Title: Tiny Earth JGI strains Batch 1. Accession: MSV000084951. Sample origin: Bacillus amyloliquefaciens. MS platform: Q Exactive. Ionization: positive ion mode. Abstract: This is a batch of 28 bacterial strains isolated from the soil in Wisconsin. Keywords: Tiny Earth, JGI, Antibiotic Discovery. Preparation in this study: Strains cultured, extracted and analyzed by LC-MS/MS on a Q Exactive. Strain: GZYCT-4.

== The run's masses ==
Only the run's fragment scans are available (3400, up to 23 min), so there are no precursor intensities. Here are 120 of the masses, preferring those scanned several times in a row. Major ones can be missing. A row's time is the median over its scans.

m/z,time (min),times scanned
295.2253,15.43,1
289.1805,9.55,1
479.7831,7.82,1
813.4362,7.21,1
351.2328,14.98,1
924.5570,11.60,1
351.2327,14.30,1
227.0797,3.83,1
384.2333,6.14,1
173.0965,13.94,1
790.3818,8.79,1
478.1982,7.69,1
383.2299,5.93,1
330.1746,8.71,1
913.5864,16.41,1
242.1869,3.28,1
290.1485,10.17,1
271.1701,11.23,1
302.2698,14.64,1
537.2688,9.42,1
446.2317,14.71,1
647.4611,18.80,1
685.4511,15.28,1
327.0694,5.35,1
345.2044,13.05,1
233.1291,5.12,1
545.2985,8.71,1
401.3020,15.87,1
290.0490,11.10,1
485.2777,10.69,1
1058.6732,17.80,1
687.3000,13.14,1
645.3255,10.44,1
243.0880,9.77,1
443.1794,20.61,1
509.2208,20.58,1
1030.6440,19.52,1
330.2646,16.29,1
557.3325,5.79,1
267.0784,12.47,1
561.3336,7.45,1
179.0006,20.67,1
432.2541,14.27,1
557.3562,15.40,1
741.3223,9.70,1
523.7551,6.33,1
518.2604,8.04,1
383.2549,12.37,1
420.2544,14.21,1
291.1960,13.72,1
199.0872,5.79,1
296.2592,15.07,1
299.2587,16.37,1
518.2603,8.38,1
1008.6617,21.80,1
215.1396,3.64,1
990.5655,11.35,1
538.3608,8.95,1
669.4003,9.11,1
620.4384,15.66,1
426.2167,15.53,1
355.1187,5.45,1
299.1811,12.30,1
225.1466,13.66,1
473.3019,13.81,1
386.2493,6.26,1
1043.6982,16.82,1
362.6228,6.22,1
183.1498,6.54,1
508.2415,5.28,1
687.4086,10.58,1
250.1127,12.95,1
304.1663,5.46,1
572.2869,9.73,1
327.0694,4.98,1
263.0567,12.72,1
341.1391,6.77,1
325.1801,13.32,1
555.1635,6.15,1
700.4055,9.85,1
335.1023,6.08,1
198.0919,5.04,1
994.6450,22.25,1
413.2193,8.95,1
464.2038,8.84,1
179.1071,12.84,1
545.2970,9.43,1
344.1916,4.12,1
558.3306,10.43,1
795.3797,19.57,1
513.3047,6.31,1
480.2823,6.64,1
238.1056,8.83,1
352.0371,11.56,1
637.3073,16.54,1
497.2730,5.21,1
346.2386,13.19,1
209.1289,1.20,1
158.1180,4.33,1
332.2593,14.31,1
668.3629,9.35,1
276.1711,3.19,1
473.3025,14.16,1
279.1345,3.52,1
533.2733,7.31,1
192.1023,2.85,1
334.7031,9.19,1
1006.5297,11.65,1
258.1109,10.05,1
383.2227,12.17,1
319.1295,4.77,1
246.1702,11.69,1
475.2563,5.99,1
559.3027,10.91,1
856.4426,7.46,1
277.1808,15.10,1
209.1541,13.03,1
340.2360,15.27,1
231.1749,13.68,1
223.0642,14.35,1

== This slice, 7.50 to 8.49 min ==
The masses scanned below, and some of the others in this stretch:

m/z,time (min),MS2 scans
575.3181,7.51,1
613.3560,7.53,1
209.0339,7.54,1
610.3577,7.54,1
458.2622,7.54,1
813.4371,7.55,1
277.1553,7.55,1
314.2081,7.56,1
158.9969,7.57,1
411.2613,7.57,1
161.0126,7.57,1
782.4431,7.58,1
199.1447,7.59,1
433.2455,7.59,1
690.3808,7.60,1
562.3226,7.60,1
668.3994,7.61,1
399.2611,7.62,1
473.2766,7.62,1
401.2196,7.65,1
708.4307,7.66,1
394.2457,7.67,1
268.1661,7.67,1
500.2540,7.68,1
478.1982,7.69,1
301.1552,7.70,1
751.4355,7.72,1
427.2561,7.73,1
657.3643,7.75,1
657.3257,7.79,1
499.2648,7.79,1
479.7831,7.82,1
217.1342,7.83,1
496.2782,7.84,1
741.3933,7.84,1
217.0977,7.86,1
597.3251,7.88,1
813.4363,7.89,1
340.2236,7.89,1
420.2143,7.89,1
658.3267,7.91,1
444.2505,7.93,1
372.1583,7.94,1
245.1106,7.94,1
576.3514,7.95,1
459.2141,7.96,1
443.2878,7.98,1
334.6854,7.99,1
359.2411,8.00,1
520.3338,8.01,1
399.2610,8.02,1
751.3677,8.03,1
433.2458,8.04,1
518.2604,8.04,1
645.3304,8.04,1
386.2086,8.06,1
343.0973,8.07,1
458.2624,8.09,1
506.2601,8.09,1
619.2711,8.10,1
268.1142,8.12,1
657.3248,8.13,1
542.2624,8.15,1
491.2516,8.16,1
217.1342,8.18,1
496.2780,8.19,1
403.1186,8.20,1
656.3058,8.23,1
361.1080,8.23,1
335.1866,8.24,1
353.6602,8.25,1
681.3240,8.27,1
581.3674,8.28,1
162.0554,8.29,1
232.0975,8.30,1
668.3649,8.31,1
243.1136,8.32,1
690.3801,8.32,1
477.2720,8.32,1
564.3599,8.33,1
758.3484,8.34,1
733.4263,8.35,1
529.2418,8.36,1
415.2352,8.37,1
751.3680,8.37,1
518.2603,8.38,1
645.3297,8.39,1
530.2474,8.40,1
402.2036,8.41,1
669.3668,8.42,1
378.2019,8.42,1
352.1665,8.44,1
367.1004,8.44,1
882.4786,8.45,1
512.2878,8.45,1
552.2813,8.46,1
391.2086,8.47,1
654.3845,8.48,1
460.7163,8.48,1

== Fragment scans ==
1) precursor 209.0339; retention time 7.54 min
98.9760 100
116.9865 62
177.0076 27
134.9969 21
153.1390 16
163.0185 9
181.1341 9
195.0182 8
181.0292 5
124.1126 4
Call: Probably not a sample metabolite as such: calcium adduct ion, CaC5H13O6+. (p = 0.86)

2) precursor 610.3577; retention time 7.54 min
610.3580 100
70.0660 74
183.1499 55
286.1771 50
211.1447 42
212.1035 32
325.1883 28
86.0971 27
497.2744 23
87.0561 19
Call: [M+H]+ of C28H47N7O8; a weak lead is CCC(C)C(N)C(=O)N1CCCC1C(=O)NC(CC(N)=O)C(=O)N1CCCC1C(=O)NC(C(=O)NCC(=O)O)C(C)CC or something close to it. (p = 0.51).
Fragment ions:
- 70.0660 C4H8N+
- 86.0971 C5H12N+
- 87.0561 C3H7N2O+
- 183.1499 C10H19N2O+
- 211.1447 C11H19N2O2+
- 212.1035 C9H14N3O3+
- 286.1771 C13H24N3O4+
- 325.1883 C15H25N4O4+
- 497.2744 C22H37N6O7+
- 610.3580 precursor

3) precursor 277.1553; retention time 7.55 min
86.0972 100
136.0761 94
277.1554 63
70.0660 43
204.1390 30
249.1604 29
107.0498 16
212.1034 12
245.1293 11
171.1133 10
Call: C15H21N2O3+; most likely C15H20N2O3 as [M+H]+. No structure assigned. (p = 0.89).
Fragment ions:
- 70.0660 C4H8N+
- 86.0972 C5H12N+
- 107.0498 C7H7O+
- 136.0761 C8H10NO+
- 171.1133 C8H15N2O2+
- 204.1390 C13H18NO+ (C2H3NO2 lost)
- 245.1293 C14H17N2O2+ (CH4O lost)
- 249.1604 C14H21N2O2+ (CO lost)
- 277.1554 precursor

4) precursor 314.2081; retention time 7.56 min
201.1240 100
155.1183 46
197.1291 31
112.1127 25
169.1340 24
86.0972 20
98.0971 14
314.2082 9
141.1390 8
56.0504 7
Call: C15H28N3O4+; most likely C15H27N3O4 as [M+H]+. No structure assigned. (p = 0.78). Likely class: Carboxylic acids and derivatives.
Fragment ions:
- 56.0504 C3H6N+
- 86.0972 C5H12N+
- 98.0971 C6H12N+
- 112.1127 C7H14N+
- 141.1390 C8H17N2+
- 155.1183 C8H15N2O+
- 169.1340 C9H17N2O+
- 197.1291 C10H17N2O2+
- 201.1240 C9H17N2O3+
- 314.2082 precursor

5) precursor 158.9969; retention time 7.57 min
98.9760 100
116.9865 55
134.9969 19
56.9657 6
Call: Likely inorganic or metal-containing ion. (p = 0.80)

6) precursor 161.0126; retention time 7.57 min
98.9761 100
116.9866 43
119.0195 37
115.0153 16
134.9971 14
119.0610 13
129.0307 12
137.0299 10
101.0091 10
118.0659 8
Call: Probably not a sample metabolite as such: magnesium adduct ion, MgC4H9O3S+. (p = 0.77)

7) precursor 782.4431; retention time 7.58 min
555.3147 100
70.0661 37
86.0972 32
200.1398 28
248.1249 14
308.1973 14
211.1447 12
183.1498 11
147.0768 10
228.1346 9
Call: [M+H]+ of C35H59N9O11; a weak lead is CCC(C)C(NC(=O)C(N)CC(N)=O)C(=O)N1CCCC1C(=O)N1CCCC1C(=O)NC(CC(C)C)C(=O)NC(C(=O)NC(CCC(N)=O)C(=O)O)C(C)O or something close to it. (p = 0.52). Likely class: Polypeptides.
Fragment ions:
- 70.0661 C4H8N+
- 86.0972 C5H12N+
- 147.0768 C5H11N2O3+
- 183.1498 C10H19N2O+
- 200.1398 C9H18N3O2+
- 211.1447 C11H19N2O2+
- 228.1346 C10H18N3O3+
- 248.1249 C9H18N3O5+
- 308.1973 C16H26N3O3+

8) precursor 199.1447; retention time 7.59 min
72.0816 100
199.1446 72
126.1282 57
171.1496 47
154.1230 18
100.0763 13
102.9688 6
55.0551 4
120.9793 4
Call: [M+H]+ of C10H18N2O2; a weak lead is 3,6-Diisopropylpiperazine-2,5-dione, CC(C)C1NC(=O)C(C(C)C)NC1=O or something close to it. (p = 0.52). Likely class: Carboxylic acids and derivatives.
Fragment ions:
- 55.0551 C4H7+
- 72.0816 C4H10N+
- 100.0763 C5H10NO+ (C5H9NO lost)
- 126.1282 C8H16N+ (C2H3NO2 lost)
- 154.1230 C9H16NO+ (CH3NO lost)
- 171.1496 C9H19N2O+ (CO lost)
- 199.1446 precursor

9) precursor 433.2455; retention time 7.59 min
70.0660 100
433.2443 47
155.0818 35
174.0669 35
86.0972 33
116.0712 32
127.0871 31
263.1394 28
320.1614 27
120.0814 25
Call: C22H33N4O5+; most likely C22H32N4O5 as [M+H]+. No structure assigned. (p = 0.90). Likely class: Carboxylic acids and derivatives. This scan alone may not settle the call.
Chance of each structure for C22H32N4O5 [M+H]+:
- CC(=O)NC(CCCCN)C(=O)NC(Cc1ccccc1)C(=O)N1CCCC1C(=O)O (in silico): 14%
- none of these: 86%
Fragment ions:
- 70.0660 C4H8N+
- 86.0972 C5H12N+
- 116.0712 C5H10NO2+
- 120.0814 C8H10N+
- 127.0871 C6H11N2O+
- 155.0818 C7H11N2O2+
- 174.0669 C9H8N3O+
- 263.1394 C14H19N2O3+
- 320.1614 C16H22N3O4+
- 433.2443 precursor

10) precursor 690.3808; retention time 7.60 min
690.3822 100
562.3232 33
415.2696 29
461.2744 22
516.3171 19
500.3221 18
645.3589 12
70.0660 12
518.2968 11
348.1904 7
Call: [M+Na]+ of C31H53N7O9; a weak lead is CCC(C)C(N)C(=O)N1CCCC1C(=O)N1CCCC1C(=O)NC(CC(C)C)C(=O)NC(C(=O)NC(CCC(N)=O)C(=O)O)C(C)O or something close to it. (p = 0.52). Likely class: Polypeptides. Another ion of the same compound would help confirm this.
Fragment ions:
- 70.0660 C4H8N+
- 348.1904 C16H27N3NaO4+
- 645.3589 C30H50N6NaO8+ (CH3NO lost)
- 690.3822 precursor

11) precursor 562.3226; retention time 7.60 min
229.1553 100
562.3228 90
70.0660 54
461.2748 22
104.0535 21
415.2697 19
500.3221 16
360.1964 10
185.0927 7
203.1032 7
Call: C26H45N5NaO7+; most likely C26H45N5O7 as [M+Na]+. No structure assigned. (p = 0.91). Likely class: Polypeptides. Another ion of the same compound would help confirm this.
Fragment ions:
- 70.0660 C4H8N+
- 185.0927 C8H13N2O3+
- 203.1032 C8H15N2O4+
- 229.1553 C11H21N2O3+
- 360.1964 C24H26NO2+
- 461.2748 C22H38N4NaO5+
- 500.3221 C25H43N5NaO4+ (CH2O3 lost)
- 562.3228 precursor

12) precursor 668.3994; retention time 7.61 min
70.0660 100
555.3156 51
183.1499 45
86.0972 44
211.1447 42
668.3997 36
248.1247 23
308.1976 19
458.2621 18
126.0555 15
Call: [M+H]+ of C31H53N7O9; a weak lead is CCC(C)C(N)C(=O)N1CCCC1C(=O)N1CCCC1C(=O)NC(CC(C)C)C(=O)NC(C(=O)NC(CCC(N)=O)C(=O)O)C(C)O or something close to it. (p = 0.52). Likely class: Polypeptides.
Chance of each structure for C31H53N7O9 [M+H]+:
- CCC(C)C(N)C(=O)N1CCCC1C(=O)N1CCCC1C(=O)NC(CC(C)C)C(=O)NC(C(=O)NC(CCC(N)=O)C(=O)O)C(C)O: 20%
- none of these: 80%
Fragment ions:
- 70.0660 C4H8N+
- 86.0972 C5H12N+
- 126.0555 C6H8NO2+
- 183.1499 C10H19N2O+
- 211.1447 C11H19N2O2+
- 248.1247 C9H18N3O5+
- 308.1976 C16H26N3O3+
- 458.2621 C20H36N5O7+
- 555.3156 C25H43N6O8+
- 668.3997 precursor

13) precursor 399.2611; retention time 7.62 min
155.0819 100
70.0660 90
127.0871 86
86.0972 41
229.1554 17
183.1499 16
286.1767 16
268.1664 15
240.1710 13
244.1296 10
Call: C19H35N4O5+; most likely C19H34N4O5 as [M+H]+. No structure assigned. (p = 0.99). Likely class: Polypeptides.
Fragment ions:
- 70.0660 C4H8N+
- 86.0972 C5H12N+
- 127.0871 C6H11N2O+
- 155.0819 C7H11N2O2+
- 183.1499 C10H19N2O+
- 229.1554 C11H21N2O3+
- 240.1710 C12H22N3O2+
- 244.1296 C10H18N3O4+
- 268.1664 C13H22N3O3+
- 286.1767 C13H24N3O4+

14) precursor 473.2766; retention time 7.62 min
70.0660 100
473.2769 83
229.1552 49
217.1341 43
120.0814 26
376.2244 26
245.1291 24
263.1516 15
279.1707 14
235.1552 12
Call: C25H37N4O5+; most likely C25H36N4O5 as [M+H]+. No structure assigned. (p = 0.90). Likely class: Polypeptides.
Chance of each structure for C25H36N4O5 [M+H]+:
- CCC(C)C(NC(=O)C1CCCN1C(=O)C(Cc1ccccc1)NC(=O)C1CCCN1)C(=O)O (in silico): 16%
- CC(C)CC(NC(=O)C1CCCN1C(=O)C(Cc1ccccc1)NC(=O)C1CCCN1)C(=O)O (in silico): 5%
- none of these: 79%
Fragment ions:
- 70.0660 C4H8N+
- 120.0814 C8H10N+
- 217.1341 C13H17N2O+
- 229.1552 C11H21N2O3+
- 235.1552 C11H23O5+
- 245.1291 C14H17N2O2+
- 263.1516 C13H19N4O2+
- 279.1707 C15H23N2O3+
- 376.2244 C20H30N3O4+ (C5H7NO lost)
- 473.2769 precursor

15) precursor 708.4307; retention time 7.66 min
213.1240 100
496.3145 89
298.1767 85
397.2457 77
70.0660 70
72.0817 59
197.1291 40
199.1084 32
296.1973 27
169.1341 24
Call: C34H58N7O9+; most likely C34H57N7O9 as [M+H]+. No structure assigned. (p = 0.99). Likely class: Polypeptides.
Chance of each structure for C34H57N7O9 [M+H]+:
- CC(C)C(NC(=O)C(NC(=O)C1CCCN1C(=O)C(N)C(C)O)C(C)C)C(=O)NC(C(=O)N1CCCC1C(=O)N1CCCC1C(=O)O)C(C)C: 49%
- none of these: 51%
Fragment ions:
- 70.0660 C4H8N+
- 72.0817 C4H10N+
- 169.1341 C9H17N2O+
- 197.1291 C10H17N2O2+
- 199.1084 C9H15N2O3+
- 213.1240 C10H17N2O3+
- 296.1973 C15H26N3O3+
- 298.1767 C14H24N3O4+
- 496.3145 C24H42N5O6+

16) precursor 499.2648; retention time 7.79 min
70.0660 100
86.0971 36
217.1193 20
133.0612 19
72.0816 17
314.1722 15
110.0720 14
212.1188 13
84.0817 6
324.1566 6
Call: By mass alone: 110.0720 C5H8N3+, 86.0971 C5H12N+.

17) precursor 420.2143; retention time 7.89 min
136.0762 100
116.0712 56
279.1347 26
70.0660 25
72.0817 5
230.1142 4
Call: C21H30N3O6+; most likely C21H29N3O6 as [M+H]+. No structure assigned. (p = 1.00). Likely class: Carboxylic acids and derivatives.
Chance of each structure for C21H29N3O6 [M+H]+:
- CC(=O)NC(C(=O)NC(Cc1ccc(O)cc1)C(=O)N1CCCC1C(=O)O)C(C)C (in silico): 11%
- none of these: 89%
Fragment ions:
- 70.0660 C4H8N+
- 72.0817 C4H10N+
- 116.0712 C5H10NO2+
- 136.0762 C8H10NO+
- 279.1347 C14H19N2O4+

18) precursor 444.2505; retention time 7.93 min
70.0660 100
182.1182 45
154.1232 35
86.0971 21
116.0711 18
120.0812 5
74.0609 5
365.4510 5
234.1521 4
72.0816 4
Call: By mass alone: 154.1232 C9H16NO+, 120.0812 C8H10N+, 116.0711 C5H10NO2+, 86.0971 C5H12N+.

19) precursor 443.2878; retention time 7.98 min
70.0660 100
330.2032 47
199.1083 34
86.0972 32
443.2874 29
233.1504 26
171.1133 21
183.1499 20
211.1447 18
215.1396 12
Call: C21H39N4O6+; most likely C21H38N4O6 as [M+H]+. No structure assigned. (p = 1.00). Likely class: Polypeptides.
Fragment ions:
- 70.0660 C4H8N+
- 86.0972 C5H12N+
- 171.1133 C8H15N2O2+
- 183.1499 C10H19N2O+
- 199.1083 C9H15N2O3+
- 211.1447 C11H19N2O2+
- 215.1396 C10H19N2O3+
- 233.1504 C10H21N2O4+
- 330.2032 C15H28N3O5+
- 443.2874 precursor

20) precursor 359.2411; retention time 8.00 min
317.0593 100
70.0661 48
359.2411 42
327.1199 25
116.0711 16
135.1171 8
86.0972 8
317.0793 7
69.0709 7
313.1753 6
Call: By mass alone: 135.1171 C10H15+, 116.0711 C5H10NO2+, 86.0972 C5H12N+.

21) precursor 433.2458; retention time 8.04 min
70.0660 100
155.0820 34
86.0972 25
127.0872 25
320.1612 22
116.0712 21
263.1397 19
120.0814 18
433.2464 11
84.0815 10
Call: C22H33N4O5+; most likely C22H32N4O5 as [M+H]+. No structure assigned. (p = 0.96). Likely class: Polypeptides.
Fragment ions:
- 70.0660 C4H8N+
- 84.0815 C5H10N+
- 86.0972 C5H12N+
- 116.0712 C5H10NO2+
- 120.0814 C8H10N+
- 127.0872 C6H11N2O+
- 155.0820 C7H11N2O2+
- 263.1397 C14H19N2O3+
- 320.1612 C16H22N3O4+
- 433.2464 precursor

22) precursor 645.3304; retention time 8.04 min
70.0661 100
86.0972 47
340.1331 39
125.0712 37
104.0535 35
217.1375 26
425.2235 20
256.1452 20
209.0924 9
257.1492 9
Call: Ion formula probably C28H49N6O9S+. This scan alone may not settle the call. (p = 0.65).
Chance of each structure for C28H48N6O9S [M+H]+:
- CCC(C)C(NC(=O)C(CCSC)NC(=O)C1CCCN1C(=O)C(N)CCC(=O)O)C(=O)NCC(=O)NC(C(=O)O)C(C)C: 19%
- CSCCC(NC(=O)C1CCCN1C(=O)C(N)CCC(=O)O)C(=O)NC(CC(C)C)C(=O)NCC(=O)NC(C(=O)O)C(C)C (in silico): 3%
- none of these: 78%
Fragment ions:
- 70.0661 C4H8N+
- 86.0972 C5H12N+
- 104.0535 C4H10NS+
- 125.0712 C6H9N2O+
- 209.0924 C10H13N2O3+
- 217.1375 C10H21N2OS+
- 425.2235 C20H33N4O4S+

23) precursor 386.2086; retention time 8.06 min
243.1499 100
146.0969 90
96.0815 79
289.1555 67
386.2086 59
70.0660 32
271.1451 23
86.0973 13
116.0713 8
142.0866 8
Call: Ion formula probably C21H28N3O4+. (p = 0.65).
Fragment ions:
- 70.0660 C4H8N+
- 86.0973 C5H12N+
- 96.0815 C6H10N+
- 116.0713 C5H10NO2+
- 142.0866 C7H12NO2+
- 146.0969 C10H12N+
- 243.1499 C15H19N2O+
- 271.1451 C16H19N2O2+
- 289.1555 C16H21N2O3+ (C5H7NO lost)
- 386.2086 precursor

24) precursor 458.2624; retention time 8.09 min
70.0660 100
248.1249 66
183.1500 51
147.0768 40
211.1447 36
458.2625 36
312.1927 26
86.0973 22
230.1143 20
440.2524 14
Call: C20H36N5O7+; most likely C20H35N5O7 as [M+H]+. No structure assigned. (p = 0.99).
Fragment ions:
- 70.0660 C4H8N+
- 86.0973 C5H12N+
- 147.0768 C5H11N2O3+
- 183.1500 C10H19N2O+
- 211.1447 C11H19N2O2+
- 230.1143 C9H16N3O4+
- 248.1249 C9H18N3O5+
- 312.1927 C15H26N3O4+
- 440.2524 C20H34N5O6+ (H2O lost)
- 458.2625 precursor

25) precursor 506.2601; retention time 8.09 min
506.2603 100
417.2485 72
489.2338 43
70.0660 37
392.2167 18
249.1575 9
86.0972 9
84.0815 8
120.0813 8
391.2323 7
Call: C22H37N5NaO7+; most likely C22H37N5O7 as [M+Na]+. No structure assigned. (p = 0.99).
Fragment ions:
- 70.0660 C4H8N+
- 84.0815 C5H10N+
- 86.0972 C5H12N+
- 120.0813 C8H10N+
- 391.2323 C18H32N4NaO4+
- 417.2485 C20H34N4NaO4+ (C2H3NO3 lost)
- 489.2338 C22H34N4NaO7+ (NH3 lost)
- 506.2603 precursor

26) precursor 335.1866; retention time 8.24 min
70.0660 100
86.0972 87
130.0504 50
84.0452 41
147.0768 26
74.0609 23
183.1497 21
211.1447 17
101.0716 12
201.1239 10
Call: By mass alone: 147.0768 C5H11N2O3+, 130.0504 C5H8NO3+, 101.0716 C4H9N2O+, 86.0972 C5H12N+, 84.0452 C4H6NO+.

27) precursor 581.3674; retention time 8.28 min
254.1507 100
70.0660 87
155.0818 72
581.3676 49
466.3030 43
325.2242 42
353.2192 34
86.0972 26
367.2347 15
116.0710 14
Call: Ion formula probably C28H49N6O7+. (p = 0.89).
Chance of each structure for C28H48N6O7 [M+H]+:
- CCC(C)C1NC(=O)C(C(C)C)NC(=O)CNC(=O)C2CCCN2C(=O)C(C(C)CC)NC(=O)C(C(C)O)NC1=O (in silico): 13%
- CC(C)CC(NC(=O)C(C)NC(=O)C1CCCN1C(=O)C(CC(C)C)NC(=O)C(C)N)C(=O)N1CCCC1C(=O)O: 7%
- CC(C)CC(NC(=O)C(NC(=O)C1CCCN1)C(C)C)C(=O)NCC(=O)N1CCCC1C(=O)NC(C(=O)O)C(C)C: 6%
- none of these: 74%
Fragment ions:
- 70.0660 C4H8N+
- 86.0972 C5H12N+
- 116.0710 C5H10NO2+
- 155.0818 C7H11N2O2+
- 254.1507 C12H20N3O3+
- 353.2192 C17H29N4O4+
- 367.2347 C18H31N4O4+
- 466.3030 C23H40N5O5+
- 581.3676 precursor

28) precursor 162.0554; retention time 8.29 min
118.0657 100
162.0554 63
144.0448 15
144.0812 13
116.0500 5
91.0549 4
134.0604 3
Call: Indole-3-carboxylic acid, C9H7NO2, [M+H]+, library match (level 2). SMILES O=C(O)c1c[nH]c2ccccc12. Compound class: Organoheterocyclic compounds > Indoles and derivatives.
Fragment ions:
- 91.0549 C7H7+ (C2HNO2 lost)
- 116.0500 C8H6N+ (CH2O2 lost)
- 118.0657 C8H8N+ (CO2 lost)
- 134.0604 C8H8NO+ (CO lost)
- 144.0448 C9H6NO+ (H2O lost)
- 162.0554 precursor

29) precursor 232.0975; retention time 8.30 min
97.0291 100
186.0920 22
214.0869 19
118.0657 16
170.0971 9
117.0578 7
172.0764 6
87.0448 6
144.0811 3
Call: C13H14NO3+; most likely C13H13NO3 as [M+H]+. No structure assigned. (p = 0.97).
Fragment ions:
- 87.0448 C4H7O2+
- 97.0291 C5H5O2+
- 118.0657 C8H8N+
- 170.0971 C12H12N+ (CH2O3 lost)
- 172.0764 C11H10NO+ (C2H4O2 lost)
- 186.0920 C12H12NO+ (CH2O2 lost)
- 214.0869 C13H12NO2+ (H2O lost)

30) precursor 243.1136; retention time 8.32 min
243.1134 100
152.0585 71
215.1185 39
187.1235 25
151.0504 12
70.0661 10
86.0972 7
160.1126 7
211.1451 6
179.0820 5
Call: Ion formula C14H15N2O2+; adduct and structure open. (p = 1.00).
Fragment ions:
- 70.0661 C4H8N+
- 151.0504 C7H7N2O2+ (C7H8 lost)
- 152.0585 C7H8N2O2+•
- 160.1126 C11H14N+ (C3HNO2 lost)
- 179.0820 C9H11N2O2+ (C5H4 lost)
- 187.1235 C12H15N2+ (C2O2 lost)
- 215.1185 C13H15N2O+ (CO lost)
- 243.1134 precursor

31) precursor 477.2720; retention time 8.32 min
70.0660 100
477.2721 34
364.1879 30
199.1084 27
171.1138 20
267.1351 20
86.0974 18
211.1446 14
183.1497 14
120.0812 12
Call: C24H37N4O6+; most likely C24H36N4O6 as [M+H]+. No structure assigned. (p = 0.97). Likely class: Polypeptides.
Chance of each structure for C24H36N4O6 [M+H]+:
- CCC(C)C(N)C(=O)N1CCCC1C(=O)NC(C(=O)NC(Cc1ccccc1)C(=O)O)C(C)O (in silico): 21%
- none of these: 79%
Fragment ions:
- 70.0660 C4H8N+
- 86.0974 C5H12N+
- 120.0812 C8H10N+
- 171.1138 C8H15N2O2+
- 183.1497 C10H19N2O+
- 199.1084 C9H15N2O3+
- 211.1446 C11H19N2O2+
- 267.1351 C13H19N2O4+
- 364.1879 C18H26N3O5+
- 477.2721 precursor

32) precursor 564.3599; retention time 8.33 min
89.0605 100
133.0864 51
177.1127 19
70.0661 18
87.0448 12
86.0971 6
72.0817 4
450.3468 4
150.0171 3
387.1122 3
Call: Best structure, with high confidence: dodecaethylene glycol, OCCOCCOCCOCCOCCOCCOCCOCCOCCOCCOCCOCCO (C24H50O13, [M+NH4]+). (p = 0.94).
Chance of each structure for C24H50O13 [M+NH4]+:
- dodecaethylene glycol, OCCOCCOCCOCCOCCOCCOCCOCCOCCOCCOCCOCCO: 94%
- none of these: 6%
Fragment ions:
- 87.0448 C4H7O2+
- 89.0605 C4H9O2+ (*CCOCCO)
- 133.0864 C6H13O3+ (*CCOCCOCCO)
- 177.1127 C8H17O4+ (*CCOCCOCCOCCO)

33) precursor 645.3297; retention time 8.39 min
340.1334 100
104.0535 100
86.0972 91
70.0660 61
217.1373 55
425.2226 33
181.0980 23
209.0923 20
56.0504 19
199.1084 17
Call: C28H49N6O9S+; most likely C28H48N6O9S as [M+H]+. No structure assigned. (p = 0.91). Likely class: Polypeptides.
Fragment ions:
- 56.0504 C3H6N+
- 70.0660 C4H8N+
- 86.0972 C5H12N+
- 104.0535 C4H10NS+
- 181.0980 C9H13N2O2+
- 199.1084 C9H15N2O3+
- 209.0923 C10H13N2O3+
- 217.1373 C10H21N2OS+
- 340.1334 C15H22N3O4S+

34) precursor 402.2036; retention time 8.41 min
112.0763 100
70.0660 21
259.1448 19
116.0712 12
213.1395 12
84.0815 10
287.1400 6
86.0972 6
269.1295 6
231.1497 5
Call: C21H28N3O5+; most likely C21H27N3O5 as [M+H]+. No structure assigned. (p = 0.91).
Fragment ions:
- 70.0660 C4H8N+
- 84.0815 C5H10N+
- 86.0972 C5H12N+
- 112.0763 C6H10NO+
- 116.0712 C5H10NO2+
- 213.1395 C14H17N2+
- 231.1497 C14H19N2O+
- 259.1448 C15H19N2O2+
- 269.1295 C16H17N2O2+
- 287.1400 C16H19N2O3+

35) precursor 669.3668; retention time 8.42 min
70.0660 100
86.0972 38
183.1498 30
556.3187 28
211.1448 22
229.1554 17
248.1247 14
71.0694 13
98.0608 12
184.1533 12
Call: Ion formula probably C30H50N7O10+. What was isolated is the M+1 isotope of that ion. (p = 0.63)

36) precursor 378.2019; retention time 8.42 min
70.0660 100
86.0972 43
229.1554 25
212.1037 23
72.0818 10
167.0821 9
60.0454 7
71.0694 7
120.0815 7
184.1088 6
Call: Ion formula probably C19H28N3O5+. Another ion of the same compound would help confirm this. (p = 0.54).
Fragment ions:
- 60.0454 C2H6NO+
- 70.0660 C4H8N+
- 72.0818 C4H10N+
- 86.0972 C5H12N+
- 120.0815 C8H10N+
- 167.0821 C8H11N2O2+
- 184.1088 C8H14N3O2+
- 212.1037 C9H14N3O3+
- 229.1554 C11H21N2O3+

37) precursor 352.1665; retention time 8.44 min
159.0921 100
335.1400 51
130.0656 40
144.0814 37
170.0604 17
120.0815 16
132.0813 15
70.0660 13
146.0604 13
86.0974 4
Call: Putatively Trp-Phe (C20H21N3O3, [M+H]+): NC(Cc1c[nH]c2ccccc12)C(=O)NC(Cc1ccccc1)C(=O)O.
Fragment ions:
- 120.0815 C8H10N+ phenylalanine immonium
- 130.0656 C9H8N+ indolylmethyl (quinolinium)
- 132.0813 C9H10N+ (*Cc1c[nH]c2ccccc12)
- 144.0814 C10H10N+
- 146.0604 C9H8NO+
- 159.0921 C10H11N2+ tryptophan immonium
- 170.0604 C11H8NO+
- 335.1400 C20H19N2O3+ (NH3 lost)

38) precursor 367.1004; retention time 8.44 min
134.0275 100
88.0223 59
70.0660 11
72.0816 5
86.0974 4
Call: Ranked ion formulas (unconfirmed): C16H20ClN4O2S+, score 0.16.

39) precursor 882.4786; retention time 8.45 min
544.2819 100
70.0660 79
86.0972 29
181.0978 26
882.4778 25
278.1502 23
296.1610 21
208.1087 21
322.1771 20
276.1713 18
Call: By mass alone: 86.0972 C5H12N+.

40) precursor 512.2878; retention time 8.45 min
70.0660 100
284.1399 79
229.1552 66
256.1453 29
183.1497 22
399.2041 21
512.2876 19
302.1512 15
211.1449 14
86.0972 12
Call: C27H38N5O5+; most likely C27H37N5O5 as [M+H]+. No structure assigned. (p = 0.86).
Fragment ions:
- 70.0660 C4H8N+
- 86.0972 C5H12N+
- 183.1497 C10H19N2O+
- 211.1449 C11H19N2O2+
- 229.1552 C11H21N2O3+
- 256.1453 C15H18N3O+
- 284.1399 C16H18N3O2+
- 302.1512 C16H20N3O3+
- 399.2041 C21H27N4O4+
- 512.2876 precursor

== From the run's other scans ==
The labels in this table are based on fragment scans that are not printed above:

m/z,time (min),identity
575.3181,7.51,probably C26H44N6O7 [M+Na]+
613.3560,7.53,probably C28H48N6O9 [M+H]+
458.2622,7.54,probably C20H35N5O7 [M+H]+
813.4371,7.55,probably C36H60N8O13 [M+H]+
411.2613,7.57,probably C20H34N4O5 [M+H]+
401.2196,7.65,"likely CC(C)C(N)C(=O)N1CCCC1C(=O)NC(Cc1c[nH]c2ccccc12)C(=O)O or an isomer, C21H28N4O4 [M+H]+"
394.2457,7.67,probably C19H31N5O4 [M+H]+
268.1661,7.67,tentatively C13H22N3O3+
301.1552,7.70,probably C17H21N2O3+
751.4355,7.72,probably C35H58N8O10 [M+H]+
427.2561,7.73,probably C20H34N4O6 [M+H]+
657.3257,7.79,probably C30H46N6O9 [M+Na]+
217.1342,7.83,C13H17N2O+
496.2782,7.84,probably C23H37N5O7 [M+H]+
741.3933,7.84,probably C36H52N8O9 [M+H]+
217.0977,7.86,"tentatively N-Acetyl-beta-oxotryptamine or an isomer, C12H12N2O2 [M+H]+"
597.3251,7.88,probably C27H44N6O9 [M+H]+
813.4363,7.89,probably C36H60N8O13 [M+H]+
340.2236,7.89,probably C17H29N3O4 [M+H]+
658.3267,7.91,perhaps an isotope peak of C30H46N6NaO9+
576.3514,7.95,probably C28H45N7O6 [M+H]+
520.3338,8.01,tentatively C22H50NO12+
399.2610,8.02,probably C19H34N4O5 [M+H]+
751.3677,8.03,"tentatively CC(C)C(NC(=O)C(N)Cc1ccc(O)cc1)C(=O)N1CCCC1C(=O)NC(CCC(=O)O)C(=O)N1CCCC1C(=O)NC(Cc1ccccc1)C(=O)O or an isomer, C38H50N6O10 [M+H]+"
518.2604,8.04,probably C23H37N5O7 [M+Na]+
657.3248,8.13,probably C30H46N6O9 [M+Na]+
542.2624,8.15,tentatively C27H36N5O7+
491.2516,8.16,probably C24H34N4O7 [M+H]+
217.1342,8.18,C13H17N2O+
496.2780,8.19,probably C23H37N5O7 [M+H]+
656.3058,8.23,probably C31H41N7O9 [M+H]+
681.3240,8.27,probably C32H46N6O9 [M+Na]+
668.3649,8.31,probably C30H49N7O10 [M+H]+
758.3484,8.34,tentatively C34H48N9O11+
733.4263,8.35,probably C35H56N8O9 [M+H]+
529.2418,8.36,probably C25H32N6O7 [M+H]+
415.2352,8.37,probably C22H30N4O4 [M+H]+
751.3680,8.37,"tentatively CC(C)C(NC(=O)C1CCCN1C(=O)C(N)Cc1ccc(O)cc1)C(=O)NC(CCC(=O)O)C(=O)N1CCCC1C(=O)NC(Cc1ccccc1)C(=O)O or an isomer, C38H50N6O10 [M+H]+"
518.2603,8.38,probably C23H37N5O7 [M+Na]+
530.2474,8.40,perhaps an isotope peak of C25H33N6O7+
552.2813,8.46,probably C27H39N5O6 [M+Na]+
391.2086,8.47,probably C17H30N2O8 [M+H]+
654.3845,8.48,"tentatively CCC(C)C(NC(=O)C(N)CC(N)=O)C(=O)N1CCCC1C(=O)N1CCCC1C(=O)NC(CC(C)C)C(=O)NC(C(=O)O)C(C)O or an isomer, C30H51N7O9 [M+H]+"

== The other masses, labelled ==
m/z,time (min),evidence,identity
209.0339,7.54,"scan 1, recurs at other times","probably a calcium adduct ion (perhaps background, or a peak's tail)"
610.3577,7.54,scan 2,"tentatively CCC(C)C(N)C(=O)N1CCCC1C(=O)NC(CC(N)=O)C(=O)N1CCCC1C(=O)NC(C(=O)NCC(=O)O)C(C)CC or an isomer, C28H47N7O8 [M+H]+"
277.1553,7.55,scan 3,probably C15H20N2O3 [M+H]+
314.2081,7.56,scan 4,probably C15H27N3O4 [M+H]+
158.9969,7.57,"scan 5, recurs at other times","probably an inorganic or metal-containing ion (perhaps background, or a peak's tail)"
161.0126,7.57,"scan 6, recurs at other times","probably a magnesium adduct ion (perhaps background, or a peak's tail)"
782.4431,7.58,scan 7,"tentatively CCC(C)C(NC(=O)C(N)CC(N)=O)C(=O)N1CCCC1C(=O)N1CCCC1C(=O)NC(CC(C)C)C(=O)NC(C(=O)NC(CCC(N)=O)C(=O)O)C(C)O or an isomer, C35H59N9O11 [M+H]+"
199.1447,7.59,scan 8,"tentatively 3,6-Diisopropylpiperazine-2,5-dione or an isomer, C10H18N2O2 [M+H]+"
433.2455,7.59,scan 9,probably C22H32N4O5 [M+H]+
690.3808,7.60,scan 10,"tentatively CCC(C)C(N)C(=O)N1CCCC1C(=O)N1CCCC1C(=O)NC(CC(C)C)C(=O)NC(C(=O)NC(CCC(N)=O)C(=O)O)C(C)O or an isomer, C31H53N7O9 [M+Na]+"
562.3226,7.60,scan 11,probably C26H45N5O7 [M+Na]+
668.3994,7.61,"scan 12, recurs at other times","tentatively CCC(C)C(N)C(=O)N1CCCC1C(=O)N1CCCC1C(=O)NC(CC(C)C)C(=O)NC(C(=O)NC(CCC(N)=O)C(=O)O)C(C)O or an isomer, C31H53N7O9 [M+H]+ (perhaps background, or a peak's tail)"
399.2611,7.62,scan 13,probably C19H34N4O5 [M+H]+
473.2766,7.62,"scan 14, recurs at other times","probably C25H36N4O5 [M+H]+ (perhaps background, or a peak's tail)"
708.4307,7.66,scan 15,probably C34H57N7O9 [M+H]+
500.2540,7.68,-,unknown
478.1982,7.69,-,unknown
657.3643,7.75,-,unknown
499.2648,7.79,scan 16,unknown
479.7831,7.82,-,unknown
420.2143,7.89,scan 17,probably C21H29N3O6 [M+H]+
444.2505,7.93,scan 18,unknown
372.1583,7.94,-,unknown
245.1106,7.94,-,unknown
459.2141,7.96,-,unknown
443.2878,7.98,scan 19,probably C21H38N4O6 [M+H]+
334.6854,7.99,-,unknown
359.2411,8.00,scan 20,unknown
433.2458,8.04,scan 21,probably C22H32N4O5 [M+H]+
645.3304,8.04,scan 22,tentatively C28H49N6O9S+
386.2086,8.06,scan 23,tentatively C21H28N3O4+
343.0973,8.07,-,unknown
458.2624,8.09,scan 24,probably C20H35N5O7 [M+H]+
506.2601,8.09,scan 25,probably C22H37N5O7 [M+Na]+
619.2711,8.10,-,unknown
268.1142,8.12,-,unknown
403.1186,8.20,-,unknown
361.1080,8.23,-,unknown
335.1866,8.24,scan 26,unknown
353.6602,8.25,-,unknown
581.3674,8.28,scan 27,tentatively C28H49N6O7+
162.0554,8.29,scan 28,"putatively Indole-3-carboxylic acid, C9H7NO2 [M+H]+"
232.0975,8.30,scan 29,probably C13H13NO3 [M+H]+
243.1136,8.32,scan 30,C14H15N2O2+
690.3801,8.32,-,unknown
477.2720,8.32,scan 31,probably C24H36N4O6 [M+H]+
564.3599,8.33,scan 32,"dodecaethylene glycol, C24H50O13 [M+NH4]+, usually a lab contaminant"
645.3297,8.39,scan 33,probably C28H48N6O9S [M+H]+
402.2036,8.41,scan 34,probably C21H27N3O5 [M+H]+
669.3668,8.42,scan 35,perhaps an isotope peak of C30H50N7O10+
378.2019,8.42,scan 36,tentatively C19H28N3O5+
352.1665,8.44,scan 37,"putatively Trp-Phe, C20H21N3O3 [M+H]+"
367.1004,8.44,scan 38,unknown
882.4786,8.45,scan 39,unknown
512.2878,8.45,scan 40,probably C27H37N5O5 [M+H]+
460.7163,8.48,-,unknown